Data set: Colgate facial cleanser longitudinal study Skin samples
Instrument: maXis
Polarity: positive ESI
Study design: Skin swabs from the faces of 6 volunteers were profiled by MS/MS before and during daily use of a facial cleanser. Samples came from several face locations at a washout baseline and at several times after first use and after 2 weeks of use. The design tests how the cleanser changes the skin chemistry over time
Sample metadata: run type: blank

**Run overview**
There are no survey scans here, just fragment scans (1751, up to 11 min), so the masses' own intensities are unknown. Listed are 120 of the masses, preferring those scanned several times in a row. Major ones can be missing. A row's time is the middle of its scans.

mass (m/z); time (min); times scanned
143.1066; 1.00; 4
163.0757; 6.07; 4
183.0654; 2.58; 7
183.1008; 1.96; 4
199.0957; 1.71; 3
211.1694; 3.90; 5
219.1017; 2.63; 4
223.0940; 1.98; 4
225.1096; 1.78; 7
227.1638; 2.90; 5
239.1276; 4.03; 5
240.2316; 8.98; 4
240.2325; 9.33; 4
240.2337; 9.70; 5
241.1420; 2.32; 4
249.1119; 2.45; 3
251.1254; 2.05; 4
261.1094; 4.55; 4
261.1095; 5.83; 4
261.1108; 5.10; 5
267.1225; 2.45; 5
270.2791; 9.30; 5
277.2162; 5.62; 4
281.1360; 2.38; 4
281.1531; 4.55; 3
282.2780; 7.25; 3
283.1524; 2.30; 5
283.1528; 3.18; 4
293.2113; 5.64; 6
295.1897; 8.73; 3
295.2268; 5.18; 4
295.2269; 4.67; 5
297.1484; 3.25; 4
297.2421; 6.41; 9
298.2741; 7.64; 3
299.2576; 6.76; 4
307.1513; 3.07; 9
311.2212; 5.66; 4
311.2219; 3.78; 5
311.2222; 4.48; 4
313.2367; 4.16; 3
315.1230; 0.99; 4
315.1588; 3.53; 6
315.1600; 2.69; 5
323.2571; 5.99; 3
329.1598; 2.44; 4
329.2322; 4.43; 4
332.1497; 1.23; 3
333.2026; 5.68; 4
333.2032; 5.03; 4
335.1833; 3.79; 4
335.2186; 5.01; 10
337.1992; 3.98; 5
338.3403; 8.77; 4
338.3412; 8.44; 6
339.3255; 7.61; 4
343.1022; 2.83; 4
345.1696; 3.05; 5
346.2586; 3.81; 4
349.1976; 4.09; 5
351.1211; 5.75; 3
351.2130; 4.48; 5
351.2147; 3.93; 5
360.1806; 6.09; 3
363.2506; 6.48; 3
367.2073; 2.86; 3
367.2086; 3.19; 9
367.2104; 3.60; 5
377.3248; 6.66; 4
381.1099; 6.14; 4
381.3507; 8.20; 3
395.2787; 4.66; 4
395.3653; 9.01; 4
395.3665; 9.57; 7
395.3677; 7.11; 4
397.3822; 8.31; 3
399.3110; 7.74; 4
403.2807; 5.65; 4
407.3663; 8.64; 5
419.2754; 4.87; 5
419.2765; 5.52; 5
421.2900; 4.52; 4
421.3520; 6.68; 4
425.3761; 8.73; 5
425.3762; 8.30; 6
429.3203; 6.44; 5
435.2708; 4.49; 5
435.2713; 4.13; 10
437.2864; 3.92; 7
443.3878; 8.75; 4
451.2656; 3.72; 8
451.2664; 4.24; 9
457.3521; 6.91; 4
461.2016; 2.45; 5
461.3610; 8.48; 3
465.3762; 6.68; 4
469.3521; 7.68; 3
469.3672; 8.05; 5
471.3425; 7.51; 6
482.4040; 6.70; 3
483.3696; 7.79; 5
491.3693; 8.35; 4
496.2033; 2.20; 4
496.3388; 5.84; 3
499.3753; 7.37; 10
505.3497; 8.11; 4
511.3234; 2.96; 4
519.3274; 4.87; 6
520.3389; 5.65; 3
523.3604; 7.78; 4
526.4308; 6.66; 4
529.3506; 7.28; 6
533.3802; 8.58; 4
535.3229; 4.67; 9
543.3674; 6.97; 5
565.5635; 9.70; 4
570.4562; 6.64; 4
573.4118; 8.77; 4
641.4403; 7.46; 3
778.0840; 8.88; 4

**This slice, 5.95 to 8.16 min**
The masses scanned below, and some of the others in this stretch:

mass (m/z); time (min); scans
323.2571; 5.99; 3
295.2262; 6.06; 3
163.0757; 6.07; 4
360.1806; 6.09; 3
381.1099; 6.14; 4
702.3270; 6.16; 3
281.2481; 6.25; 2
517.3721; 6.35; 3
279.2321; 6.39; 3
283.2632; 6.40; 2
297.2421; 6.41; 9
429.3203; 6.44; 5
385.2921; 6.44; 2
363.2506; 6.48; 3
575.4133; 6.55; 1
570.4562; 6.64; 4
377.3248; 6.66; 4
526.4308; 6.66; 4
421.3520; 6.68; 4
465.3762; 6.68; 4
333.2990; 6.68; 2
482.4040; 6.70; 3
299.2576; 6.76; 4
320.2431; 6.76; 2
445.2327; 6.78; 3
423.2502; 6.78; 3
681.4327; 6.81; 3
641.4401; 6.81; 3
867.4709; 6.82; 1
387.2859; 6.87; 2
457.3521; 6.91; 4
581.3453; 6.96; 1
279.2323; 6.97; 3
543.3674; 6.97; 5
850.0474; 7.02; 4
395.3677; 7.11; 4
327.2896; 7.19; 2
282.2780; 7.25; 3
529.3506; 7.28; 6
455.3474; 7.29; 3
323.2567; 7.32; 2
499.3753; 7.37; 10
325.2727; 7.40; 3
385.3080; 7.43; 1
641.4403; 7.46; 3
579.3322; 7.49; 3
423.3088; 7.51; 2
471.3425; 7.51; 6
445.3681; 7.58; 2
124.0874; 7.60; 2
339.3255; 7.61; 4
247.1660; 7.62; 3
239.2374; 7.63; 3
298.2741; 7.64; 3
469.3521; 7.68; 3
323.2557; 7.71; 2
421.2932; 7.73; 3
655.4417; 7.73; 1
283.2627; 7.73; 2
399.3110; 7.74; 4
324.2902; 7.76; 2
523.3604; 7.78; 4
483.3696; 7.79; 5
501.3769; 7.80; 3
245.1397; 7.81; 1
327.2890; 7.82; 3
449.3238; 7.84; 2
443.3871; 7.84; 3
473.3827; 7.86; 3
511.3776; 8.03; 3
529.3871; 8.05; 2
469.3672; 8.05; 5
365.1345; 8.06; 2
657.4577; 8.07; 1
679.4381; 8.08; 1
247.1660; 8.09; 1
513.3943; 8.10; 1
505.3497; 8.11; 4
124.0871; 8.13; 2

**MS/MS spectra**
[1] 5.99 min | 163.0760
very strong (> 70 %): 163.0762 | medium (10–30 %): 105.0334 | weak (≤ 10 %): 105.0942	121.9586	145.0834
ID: The ion is C10H11O2+. May be an in-source fragment.
Peak assignments:
  105.0334: C7H5O+ (C3H6O lost)
  163.0762: C10H11O2+ precursor

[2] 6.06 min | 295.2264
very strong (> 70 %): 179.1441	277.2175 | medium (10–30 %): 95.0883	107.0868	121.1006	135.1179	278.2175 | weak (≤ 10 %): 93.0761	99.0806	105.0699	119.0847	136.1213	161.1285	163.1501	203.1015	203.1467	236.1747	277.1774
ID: Ion C18H31O3+, likely [M+H]+ of C18H30O3; structure open.
Peak assignments:
  99.0806: C6H11O+ (C12H20O2 lost)
  105.0699: C8H9+ (C10H22O3 lost)
  119.0847: C9H11+ (C9H20O3 lost)
  121.1006: C9H13+ (C9H18O3 lost)
  135.1179: C10H15+ (C8H16O3 lost)
  179.1441: C12H19O+ (C6H12O2 lost)
  277.2175: C18H29O2+ (H2O lost)

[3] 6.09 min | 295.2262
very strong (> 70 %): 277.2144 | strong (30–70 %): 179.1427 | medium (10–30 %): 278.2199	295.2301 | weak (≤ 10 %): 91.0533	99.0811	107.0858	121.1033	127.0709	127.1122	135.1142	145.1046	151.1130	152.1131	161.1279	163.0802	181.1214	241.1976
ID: Ion C18H31O3+, likely [M+H]+ of C18H30O3; structure open.
Peak assignments:
  99.0811: C6H11O+ (C12H20O2 lost)
  179.1427: C12H19O+ (C6H12O2 lost)
  277.2144: C18H29O2+ (H2O lost)

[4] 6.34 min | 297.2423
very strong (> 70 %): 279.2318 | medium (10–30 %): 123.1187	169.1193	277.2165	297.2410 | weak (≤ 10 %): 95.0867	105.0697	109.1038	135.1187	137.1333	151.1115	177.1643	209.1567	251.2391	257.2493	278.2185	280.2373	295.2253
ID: The ion is C18H33O3+.
Peak assignments:
  95.0867: C7H11+
  105.0697: C8H9+
  137.1333: C10H17+ (C8H16O3 lost)
  151.1115: C10H15O+ (C8H18O2 lost)
  177.1643: C13H21+ (C5H12O3 lost)
  279.2318: C18H31O2+ (H2O lost)
  297.2410: C18H33O3+ precursor

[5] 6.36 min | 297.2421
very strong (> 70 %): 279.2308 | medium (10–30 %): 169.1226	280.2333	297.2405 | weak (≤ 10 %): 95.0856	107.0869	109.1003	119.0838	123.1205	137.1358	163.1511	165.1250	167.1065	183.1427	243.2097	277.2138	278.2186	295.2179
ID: The ion is C18H33O3+.
Peak assignments:
  95.0856: C7H11+
  109.1003: C8H13+ (C10H20O3 lost)
  169.1226: C10H17O2+ (C8H16O lost)
  243.2097: C18H27+ (3 H2O lost)
  279.2308: C18H31O2+ (H2O lost)
  297.2405: C18H33O3+ precursor

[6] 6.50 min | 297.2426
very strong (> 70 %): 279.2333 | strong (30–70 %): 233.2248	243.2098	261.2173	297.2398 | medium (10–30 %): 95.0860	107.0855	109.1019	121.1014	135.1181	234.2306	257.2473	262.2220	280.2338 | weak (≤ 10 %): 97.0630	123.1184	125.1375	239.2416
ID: The ion is C18H33O3+.
Peak assignments:
  95.0860: C7H11+
  107.0855: C8H11+ (C10H22O3 lost)
  109.1019: C8H13+ (C10H20O3 lost)
  121.1014: C9H13+ (C9H20O3 lost)
  233.2248: C17H29+ (CH2O2 + H2O lost)
  243.2098: C18H27+ (3 H2O lost)
  279.2333: C18H31O2+ (H2O lost)
  297.2398: C18H33O3+ precursor

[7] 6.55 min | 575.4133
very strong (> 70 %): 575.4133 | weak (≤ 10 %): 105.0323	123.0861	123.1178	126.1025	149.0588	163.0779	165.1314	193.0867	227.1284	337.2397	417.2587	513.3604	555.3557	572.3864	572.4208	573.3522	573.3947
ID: Tentative composition C29H60NaO9+. This ion alone may not settle the call.

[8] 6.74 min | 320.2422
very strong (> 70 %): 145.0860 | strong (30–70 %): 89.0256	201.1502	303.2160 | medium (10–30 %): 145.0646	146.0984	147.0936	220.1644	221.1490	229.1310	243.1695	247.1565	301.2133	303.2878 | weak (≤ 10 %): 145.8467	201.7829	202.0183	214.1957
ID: Precursor loses NH3 to 303.2160. Candidate ion formulas, none certain: C16H34NO5+, score 0.75. If right, neutral C16H30O5, [M+NH4]+. If C16H34NO5+: peaks explained: 303.2160 C16H31O5+, 145.0860 C7H13O3+, 145.0646 C10H9O+. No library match.

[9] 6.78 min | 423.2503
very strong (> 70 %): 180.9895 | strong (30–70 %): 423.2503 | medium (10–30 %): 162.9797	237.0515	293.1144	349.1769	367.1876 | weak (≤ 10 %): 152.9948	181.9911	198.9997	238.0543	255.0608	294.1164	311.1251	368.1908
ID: Likely dibutyl 2-dibutoxyphosphorylbutanedioate, CCCCOC(=O)CC(C(=O)OCCCC)P(=O)(OCCCC)OCCCC (C20H39O7P, [M+H]+).
Peak assignments:
  162.9797: C4H4O5P+
  180.9895: C4H6O6P+
  198.9997: C4H8O7P+
  237.0515: C8H14O6P+ (C12H26O lost)
  293.1144: C12H22O6P+ (C8H18O lost)
  311.1251: C12H24O7P+ (C8H16 lost)
  349.1769: C16H30O6P+ (C4H10O lost)
  367.1876: C16H32O7P+ (C4H8 lost)
  423.2503: C20H40O7P+ precursor
Ranked candidates for C20H39O7P [M+H]+:
  dibutyl 2-dibutoxyphosphorylbutanedioate, CCCCOC(=O)CC(C(=O)OCCCC)P(=O)(OCCCC)OCCCC (76%)
  none of these (24%)

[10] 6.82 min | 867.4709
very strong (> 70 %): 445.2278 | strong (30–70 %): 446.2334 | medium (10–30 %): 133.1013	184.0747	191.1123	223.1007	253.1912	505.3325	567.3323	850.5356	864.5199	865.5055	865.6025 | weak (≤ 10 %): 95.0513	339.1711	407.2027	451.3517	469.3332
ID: Comes out with scan 9, and the two masses fit one molecule, C20H39O7P, as [M+H]+ there and [2M+Na]+ here. So this ion is probably C40H78NaO14P2+.

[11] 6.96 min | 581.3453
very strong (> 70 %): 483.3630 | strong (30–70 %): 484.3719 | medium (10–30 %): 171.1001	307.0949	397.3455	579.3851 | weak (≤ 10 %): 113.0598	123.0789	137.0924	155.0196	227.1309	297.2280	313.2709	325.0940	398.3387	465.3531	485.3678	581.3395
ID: Tentative composition C28H54O10P+. Much of the strong signal is not assigned to this ion.

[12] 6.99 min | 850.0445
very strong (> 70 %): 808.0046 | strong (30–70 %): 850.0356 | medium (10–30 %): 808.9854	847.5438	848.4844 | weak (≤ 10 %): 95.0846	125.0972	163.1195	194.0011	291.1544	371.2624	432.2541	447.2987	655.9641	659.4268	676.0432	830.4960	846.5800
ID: By mass alone: 125.0972 C8H13O+. Formula: undetermined. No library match.

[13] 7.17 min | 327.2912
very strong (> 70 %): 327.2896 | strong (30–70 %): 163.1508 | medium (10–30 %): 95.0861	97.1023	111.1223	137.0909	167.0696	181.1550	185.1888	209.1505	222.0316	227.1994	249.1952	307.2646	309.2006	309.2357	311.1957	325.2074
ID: Tentative composition C20H39O3+. A better scan would help confirm this.

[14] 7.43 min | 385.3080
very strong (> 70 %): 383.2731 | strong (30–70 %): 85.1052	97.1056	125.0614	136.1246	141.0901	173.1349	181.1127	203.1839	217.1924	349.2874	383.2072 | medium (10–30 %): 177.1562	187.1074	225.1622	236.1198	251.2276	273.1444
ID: Precursor loses 2 H2O to 349.2874. Formula: undetermined. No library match.

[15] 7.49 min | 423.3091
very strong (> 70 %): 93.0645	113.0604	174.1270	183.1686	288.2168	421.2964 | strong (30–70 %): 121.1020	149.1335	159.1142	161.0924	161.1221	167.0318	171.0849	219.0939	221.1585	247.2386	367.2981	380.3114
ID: By mass alone: 149.1335 C11H17+, 121.1020 C9H13+, 113.0604 C6H9O2+. Formula: undetermined. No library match.

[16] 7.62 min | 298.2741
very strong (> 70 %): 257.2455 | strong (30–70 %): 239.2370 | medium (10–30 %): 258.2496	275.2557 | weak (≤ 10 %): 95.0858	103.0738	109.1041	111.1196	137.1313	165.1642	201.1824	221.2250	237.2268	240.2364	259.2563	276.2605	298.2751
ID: The ion is C18H36NO2+.
Peak assignments:
  95.0858: C7H11+
  239.2370: C16H31O+ (C2H5NO lost)
  257.2455: C16H33O2+ (C2H3N lost)
  298.2751: C18H36NO2+ precursor

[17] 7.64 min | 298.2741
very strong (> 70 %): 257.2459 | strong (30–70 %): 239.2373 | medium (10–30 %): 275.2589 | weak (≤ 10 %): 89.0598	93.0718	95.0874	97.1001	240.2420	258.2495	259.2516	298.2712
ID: The ion is C18H36NO2+.
Peak assignments:
  239.2373: C16H31O+ (C2H5NO lost)
  257.2459: C16H33O2+ (C2H3N lost)
  298.2712: C18H36NO2+ precursor

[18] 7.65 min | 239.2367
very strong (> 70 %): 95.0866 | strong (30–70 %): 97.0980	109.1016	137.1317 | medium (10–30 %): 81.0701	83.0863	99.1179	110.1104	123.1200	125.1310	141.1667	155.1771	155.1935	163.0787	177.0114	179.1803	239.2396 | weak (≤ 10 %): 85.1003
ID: The ion is C16H31O+. Class: Fatty Acyls.
Peak assignments:
  81.0701: C6H9+ (C10H22O lost)
  83.0863: C6H11+ (C10H20O lost)
  85.1003: C6H13+ (C10H18O lost)
  95.0866: C7H11+ (C9H20O lost)
  99.1179: C7H15+ (C9H16O lost)
  109.1016: C8H13+ (C8H18O lost)
  125.1310: C9H17+ (C7H14O lost)
  137.1317: C10H17+ (C6H14O lost)
  179.1803: C13H23+ (C3H8O lost)

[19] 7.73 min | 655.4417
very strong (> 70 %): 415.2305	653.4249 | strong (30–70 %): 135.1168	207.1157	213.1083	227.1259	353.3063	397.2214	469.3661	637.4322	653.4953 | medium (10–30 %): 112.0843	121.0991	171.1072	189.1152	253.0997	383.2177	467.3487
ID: Precursor loses H2O to 637.4322. By mass alone: 135.1168 C10H15+. Formula: undetermined. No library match.

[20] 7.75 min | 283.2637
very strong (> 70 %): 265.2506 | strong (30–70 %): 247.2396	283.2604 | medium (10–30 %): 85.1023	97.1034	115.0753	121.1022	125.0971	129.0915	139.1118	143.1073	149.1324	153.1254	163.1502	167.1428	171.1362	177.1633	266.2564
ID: The ion is C18H35O2+.
Peak assignments:
  85.1023: C6H13+ (C12H22O2 lost)
  115.0753: C6H11O2+ (C12H24 lost)
  121.1022: C9H13+
  125.0971: C8H13O+ (C10H22O lost)
  129.0915: C7H13O2+ (C11H22 lost)
  139.1118: C9H15O+ (C9H20O lost)
  143.1073: C8H15O2+ (C10H20 lost)
  149.1324: C11H17+
  167.1428: C11H19O+ (C7H16O lost)
  247.2396: C18H31+ (2 H2O lost)
  265.2506: C18H33O+ (H2O lost)
  283.2604: C18H35O2+ precursor

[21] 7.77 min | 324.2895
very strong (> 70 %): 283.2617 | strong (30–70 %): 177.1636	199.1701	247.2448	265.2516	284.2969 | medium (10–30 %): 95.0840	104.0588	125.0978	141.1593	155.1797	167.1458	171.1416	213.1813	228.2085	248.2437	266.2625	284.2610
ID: The ion is C20H38NO2+.
Peak assignments:
  155.1797: C11H23+ (C9H15NO2 lost)
  177.1636: C13H21+ (C7H17NO2 lost)
  199.1701: C12H23O2+ (C8H15N lost)
  265.2516: C18H33O+ (C2H5NO lost)
  283.2617: C18H35O2+ (C2H3N lost)

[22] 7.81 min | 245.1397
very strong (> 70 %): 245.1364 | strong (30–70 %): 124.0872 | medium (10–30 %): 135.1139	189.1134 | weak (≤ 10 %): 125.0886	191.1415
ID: Tentative composition C12H21O5+. May be an in-source fragment.
Peak assignments:
  189.1134: C9H17O4+ (C3H4O lost)
  245.1364: C12H21O5+ precursor

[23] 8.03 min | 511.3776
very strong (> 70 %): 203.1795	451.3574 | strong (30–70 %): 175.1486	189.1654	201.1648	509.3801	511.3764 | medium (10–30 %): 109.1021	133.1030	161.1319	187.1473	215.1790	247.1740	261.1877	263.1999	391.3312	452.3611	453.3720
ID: The ion is C33H51O4+. Class: Prenol lipids.
Peak assignments:
  109.1021: C8H13+
  161.1319: C12H17+
  175.1486: C13H19+
  187.1473: C14H19+
  201.1648: C15H21+
  203.1795: C15H23+
  215.1790: C16H23+
  263.1999: C17H27O2+
  451.3574: C31H47O2+ (C2H4O2 lost)
  453.3720: C31H49O2+ (C2H2O2 lost)
  511.3764: C33H51O4+ precursor

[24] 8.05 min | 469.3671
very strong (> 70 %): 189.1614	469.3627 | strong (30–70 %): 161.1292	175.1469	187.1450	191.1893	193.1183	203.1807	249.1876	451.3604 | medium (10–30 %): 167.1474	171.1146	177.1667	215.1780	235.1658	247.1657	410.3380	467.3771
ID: The ion is C31H49O3+. Much of the strong signal is not assigned to this ion.

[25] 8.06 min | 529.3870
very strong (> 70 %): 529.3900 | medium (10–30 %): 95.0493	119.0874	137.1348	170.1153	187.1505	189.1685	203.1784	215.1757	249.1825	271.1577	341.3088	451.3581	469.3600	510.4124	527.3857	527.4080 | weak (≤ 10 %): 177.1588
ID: The ion is C33H53O5+. A better scan would help confirm this.

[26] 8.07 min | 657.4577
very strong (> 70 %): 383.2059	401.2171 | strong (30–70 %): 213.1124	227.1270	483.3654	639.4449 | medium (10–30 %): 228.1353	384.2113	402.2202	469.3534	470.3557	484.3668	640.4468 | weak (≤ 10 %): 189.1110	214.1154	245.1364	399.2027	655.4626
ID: Tentative composition C36H65O10+.
Peak assignments:
  189.1110: C9H17O4+
  213.1124: C11H17O4+
  227.1270: C12H19O4+
  245.1364: C12H21O5+
  383.2059: C20H31O7+
  399.2027: C20H31O8+
  401.2171: C20H33O8+
  469.3534: C27H49O6+ (C9H16O4 lost)
  483.3654: C28H51O6+ (C8H14O4 lost)
  639.4449: C36H63O9+ (H2O lost)

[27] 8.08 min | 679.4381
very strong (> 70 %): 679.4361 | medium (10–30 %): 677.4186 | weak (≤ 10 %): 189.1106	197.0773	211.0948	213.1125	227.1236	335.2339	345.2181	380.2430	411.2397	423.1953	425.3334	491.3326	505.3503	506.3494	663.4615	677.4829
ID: The ion is C36H64NaO10+. This ion alone may not settle the call.
Peak assignments:
  189.1106: C9H17O4+
  197.0773: C8H14NaO4+
  213.1125: C11H17O4+
  227.1236: C10H20NaO4+
  411.2397: C22H35O7+
  423.1953: C20H32NaO8+
  679.4361: C36H64NaO10+ precursor

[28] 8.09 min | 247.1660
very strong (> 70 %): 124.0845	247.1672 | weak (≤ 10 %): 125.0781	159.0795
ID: The ion is C12H19N6+. A better scan would help confirm this.

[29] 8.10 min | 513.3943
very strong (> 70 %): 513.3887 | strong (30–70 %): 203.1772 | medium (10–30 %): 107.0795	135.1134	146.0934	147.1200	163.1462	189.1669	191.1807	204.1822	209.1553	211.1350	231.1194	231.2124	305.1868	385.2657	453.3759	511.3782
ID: The ion is C33H53O4+. A better scan would help confirm this. Much of the strong signal is not assigned to this ion.

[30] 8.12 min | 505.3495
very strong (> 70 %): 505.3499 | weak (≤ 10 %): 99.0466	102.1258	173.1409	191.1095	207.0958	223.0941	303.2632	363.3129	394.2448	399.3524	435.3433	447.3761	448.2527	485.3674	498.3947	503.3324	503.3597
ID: Tentative composition C30H49O6+. A better scan would help confirm this.

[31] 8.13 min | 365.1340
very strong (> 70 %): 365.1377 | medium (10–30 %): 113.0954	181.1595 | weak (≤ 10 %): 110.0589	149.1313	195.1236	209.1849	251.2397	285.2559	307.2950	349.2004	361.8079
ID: Tentative composition C20H22NaO5+. A better scan would help confirm this.

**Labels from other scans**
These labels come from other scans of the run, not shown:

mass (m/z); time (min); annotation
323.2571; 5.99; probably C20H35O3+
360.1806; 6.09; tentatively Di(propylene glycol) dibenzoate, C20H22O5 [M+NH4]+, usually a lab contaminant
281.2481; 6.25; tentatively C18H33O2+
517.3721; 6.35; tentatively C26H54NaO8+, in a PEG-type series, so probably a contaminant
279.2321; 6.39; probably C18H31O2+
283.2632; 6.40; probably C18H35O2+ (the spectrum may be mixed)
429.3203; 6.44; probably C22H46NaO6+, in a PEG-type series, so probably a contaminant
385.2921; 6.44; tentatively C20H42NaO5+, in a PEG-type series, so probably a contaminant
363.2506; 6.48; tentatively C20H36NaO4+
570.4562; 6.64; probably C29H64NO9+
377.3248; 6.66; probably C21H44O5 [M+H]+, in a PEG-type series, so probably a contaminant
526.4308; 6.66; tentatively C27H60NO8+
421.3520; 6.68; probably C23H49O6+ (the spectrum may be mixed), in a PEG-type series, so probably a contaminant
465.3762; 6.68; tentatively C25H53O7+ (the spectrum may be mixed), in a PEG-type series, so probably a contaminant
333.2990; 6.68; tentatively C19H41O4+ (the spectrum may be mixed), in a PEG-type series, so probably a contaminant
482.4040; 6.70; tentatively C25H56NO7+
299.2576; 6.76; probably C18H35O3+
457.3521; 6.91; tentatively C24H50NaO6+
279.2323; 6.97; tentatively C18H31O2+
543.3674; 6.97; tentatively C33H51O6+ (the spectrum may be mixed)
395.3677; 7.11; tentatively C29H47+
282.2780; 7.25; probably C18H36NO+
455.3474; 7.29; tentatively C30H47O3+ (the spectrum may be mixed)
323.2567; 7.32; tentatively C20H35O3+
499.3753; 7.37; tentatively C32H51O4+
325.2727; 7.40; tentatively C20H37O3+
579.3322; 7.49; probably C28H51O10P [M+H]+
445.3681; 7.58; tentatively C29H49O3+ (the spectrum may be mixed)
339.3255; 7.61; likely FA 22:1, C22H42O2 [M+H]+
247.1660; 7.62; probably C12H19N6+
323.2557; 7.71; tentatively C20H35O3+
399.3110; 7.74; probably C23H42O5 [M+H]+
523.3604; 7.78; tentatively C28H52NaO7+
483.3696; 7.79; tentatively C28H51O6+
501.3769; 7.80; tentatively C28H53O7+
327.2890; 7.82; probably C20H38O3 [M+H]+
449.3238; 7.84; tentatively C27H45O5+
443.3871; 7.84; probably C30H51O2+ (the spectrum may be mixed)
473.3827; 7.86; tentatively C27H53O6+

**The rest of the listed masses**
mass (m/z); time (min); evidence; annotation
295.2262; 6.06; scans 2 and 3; probably C18H30O3 [M+H]+
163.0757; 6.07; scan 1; C10H11O2+
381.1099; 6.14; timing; probably [M+K]+ of the molecule that gives 360.1806 (tentatively Di(propylene glycol) dibenzoate), usually a lab contaminant
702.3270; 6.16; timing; probably [2M+NH4]+ of the molecule that gives 360.1806 (tentatively Di(propylene glycol) dibenzoate), usually a lab contaminant
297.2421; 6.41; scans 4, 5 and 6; C18H33O3+
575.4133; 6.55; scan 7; tentatively C29H60NaO9+
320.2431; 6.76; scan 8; no label
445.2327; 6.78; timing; probably [M+Na]+ of the molecule that gives 423.2502 (likely dibutyl 2-dibutoxyphosphorylbutanedioate), usually a lab contaminant
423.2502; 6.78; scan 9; likely dibutyl 2-dibutoxyphosphorylbutanedioate, C20H39O7P [M+H]+, usually a lab contaminant
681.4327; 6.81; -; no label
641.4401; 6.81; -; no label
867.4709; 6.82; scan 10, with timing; probably [2M+Na]+ of the molecule that gives 423.2502 (likely dibutyl 2-dibutoxyphosphorylbutanedioate), usually a lab contaminant
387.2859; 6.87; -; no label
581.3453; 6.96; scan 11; tentatively C28H54O10P+ (the spectrum may be mixed)
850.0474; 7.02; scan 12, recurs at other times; no label (perhaps background, or a peak's tail)
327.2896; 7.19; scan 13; tentatively C20H39O3+
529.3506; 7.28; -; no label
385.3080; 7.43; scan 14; no label
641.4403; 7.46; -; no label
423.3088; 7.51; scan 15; no label
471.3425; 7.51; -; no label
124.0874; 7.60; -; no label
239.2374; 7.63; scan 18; C16H31O+
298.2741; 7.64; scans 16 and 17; C18H36NO2+
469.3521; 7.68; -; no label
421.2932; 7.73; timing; probably [M+Na]+ of the molecule that gives 399.3110 (C23H42O5)
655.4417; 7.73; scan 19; no label
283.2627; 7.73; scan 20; C18H35O2+
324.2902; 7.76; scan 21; C20H38NO2+
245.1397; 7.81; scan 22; tentatively C12H21O5+
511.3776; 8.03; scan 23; C33H51O4+
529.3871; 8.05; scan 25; probably C33H53O5+
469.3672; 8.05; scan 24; probably C31H49O3+ (the spectrum may be mixed)
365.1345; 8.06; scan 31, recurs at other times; tentatively C20H22NaO5+ (perhaps background, or a peak's tail)
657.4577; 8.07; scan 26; tentatively C36H65O10+
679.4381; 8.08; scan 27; probably C36H64NaO10+
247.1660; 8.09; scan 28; probably C12H19N6+
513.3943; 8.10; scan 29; probably C33H53O4+ (the spectrum may be mixed)
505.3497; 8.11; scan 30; tentatively C30H49O6+
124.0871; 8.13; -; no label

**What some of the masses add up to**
- At 6.09 min, 3 masses probably come from one molecule, tentatively Di(propylene glycol) dibenzoate (C20H22O5), usually a lab contaminant: 360.1806 [M+NH4]+, 381.1099 [M+K]+ and 702.3270 [2M+NH4]+.
- At 6.78 min, 3 masses probably come from one molecule, likely dibutyl 2-dibutoxyphosphorylbutanedioate (C20H39O7P), usually a lab contaminant: 423.2502 [M+H]+, 445.2327 [M+Na]+ and 867.4709 [2M+Na]+.
- At 7.74 min, 2 masses probably come from one molecule, C23H42O5: 399.3110 [M+H]+ and 421.2932 [M+Na]+.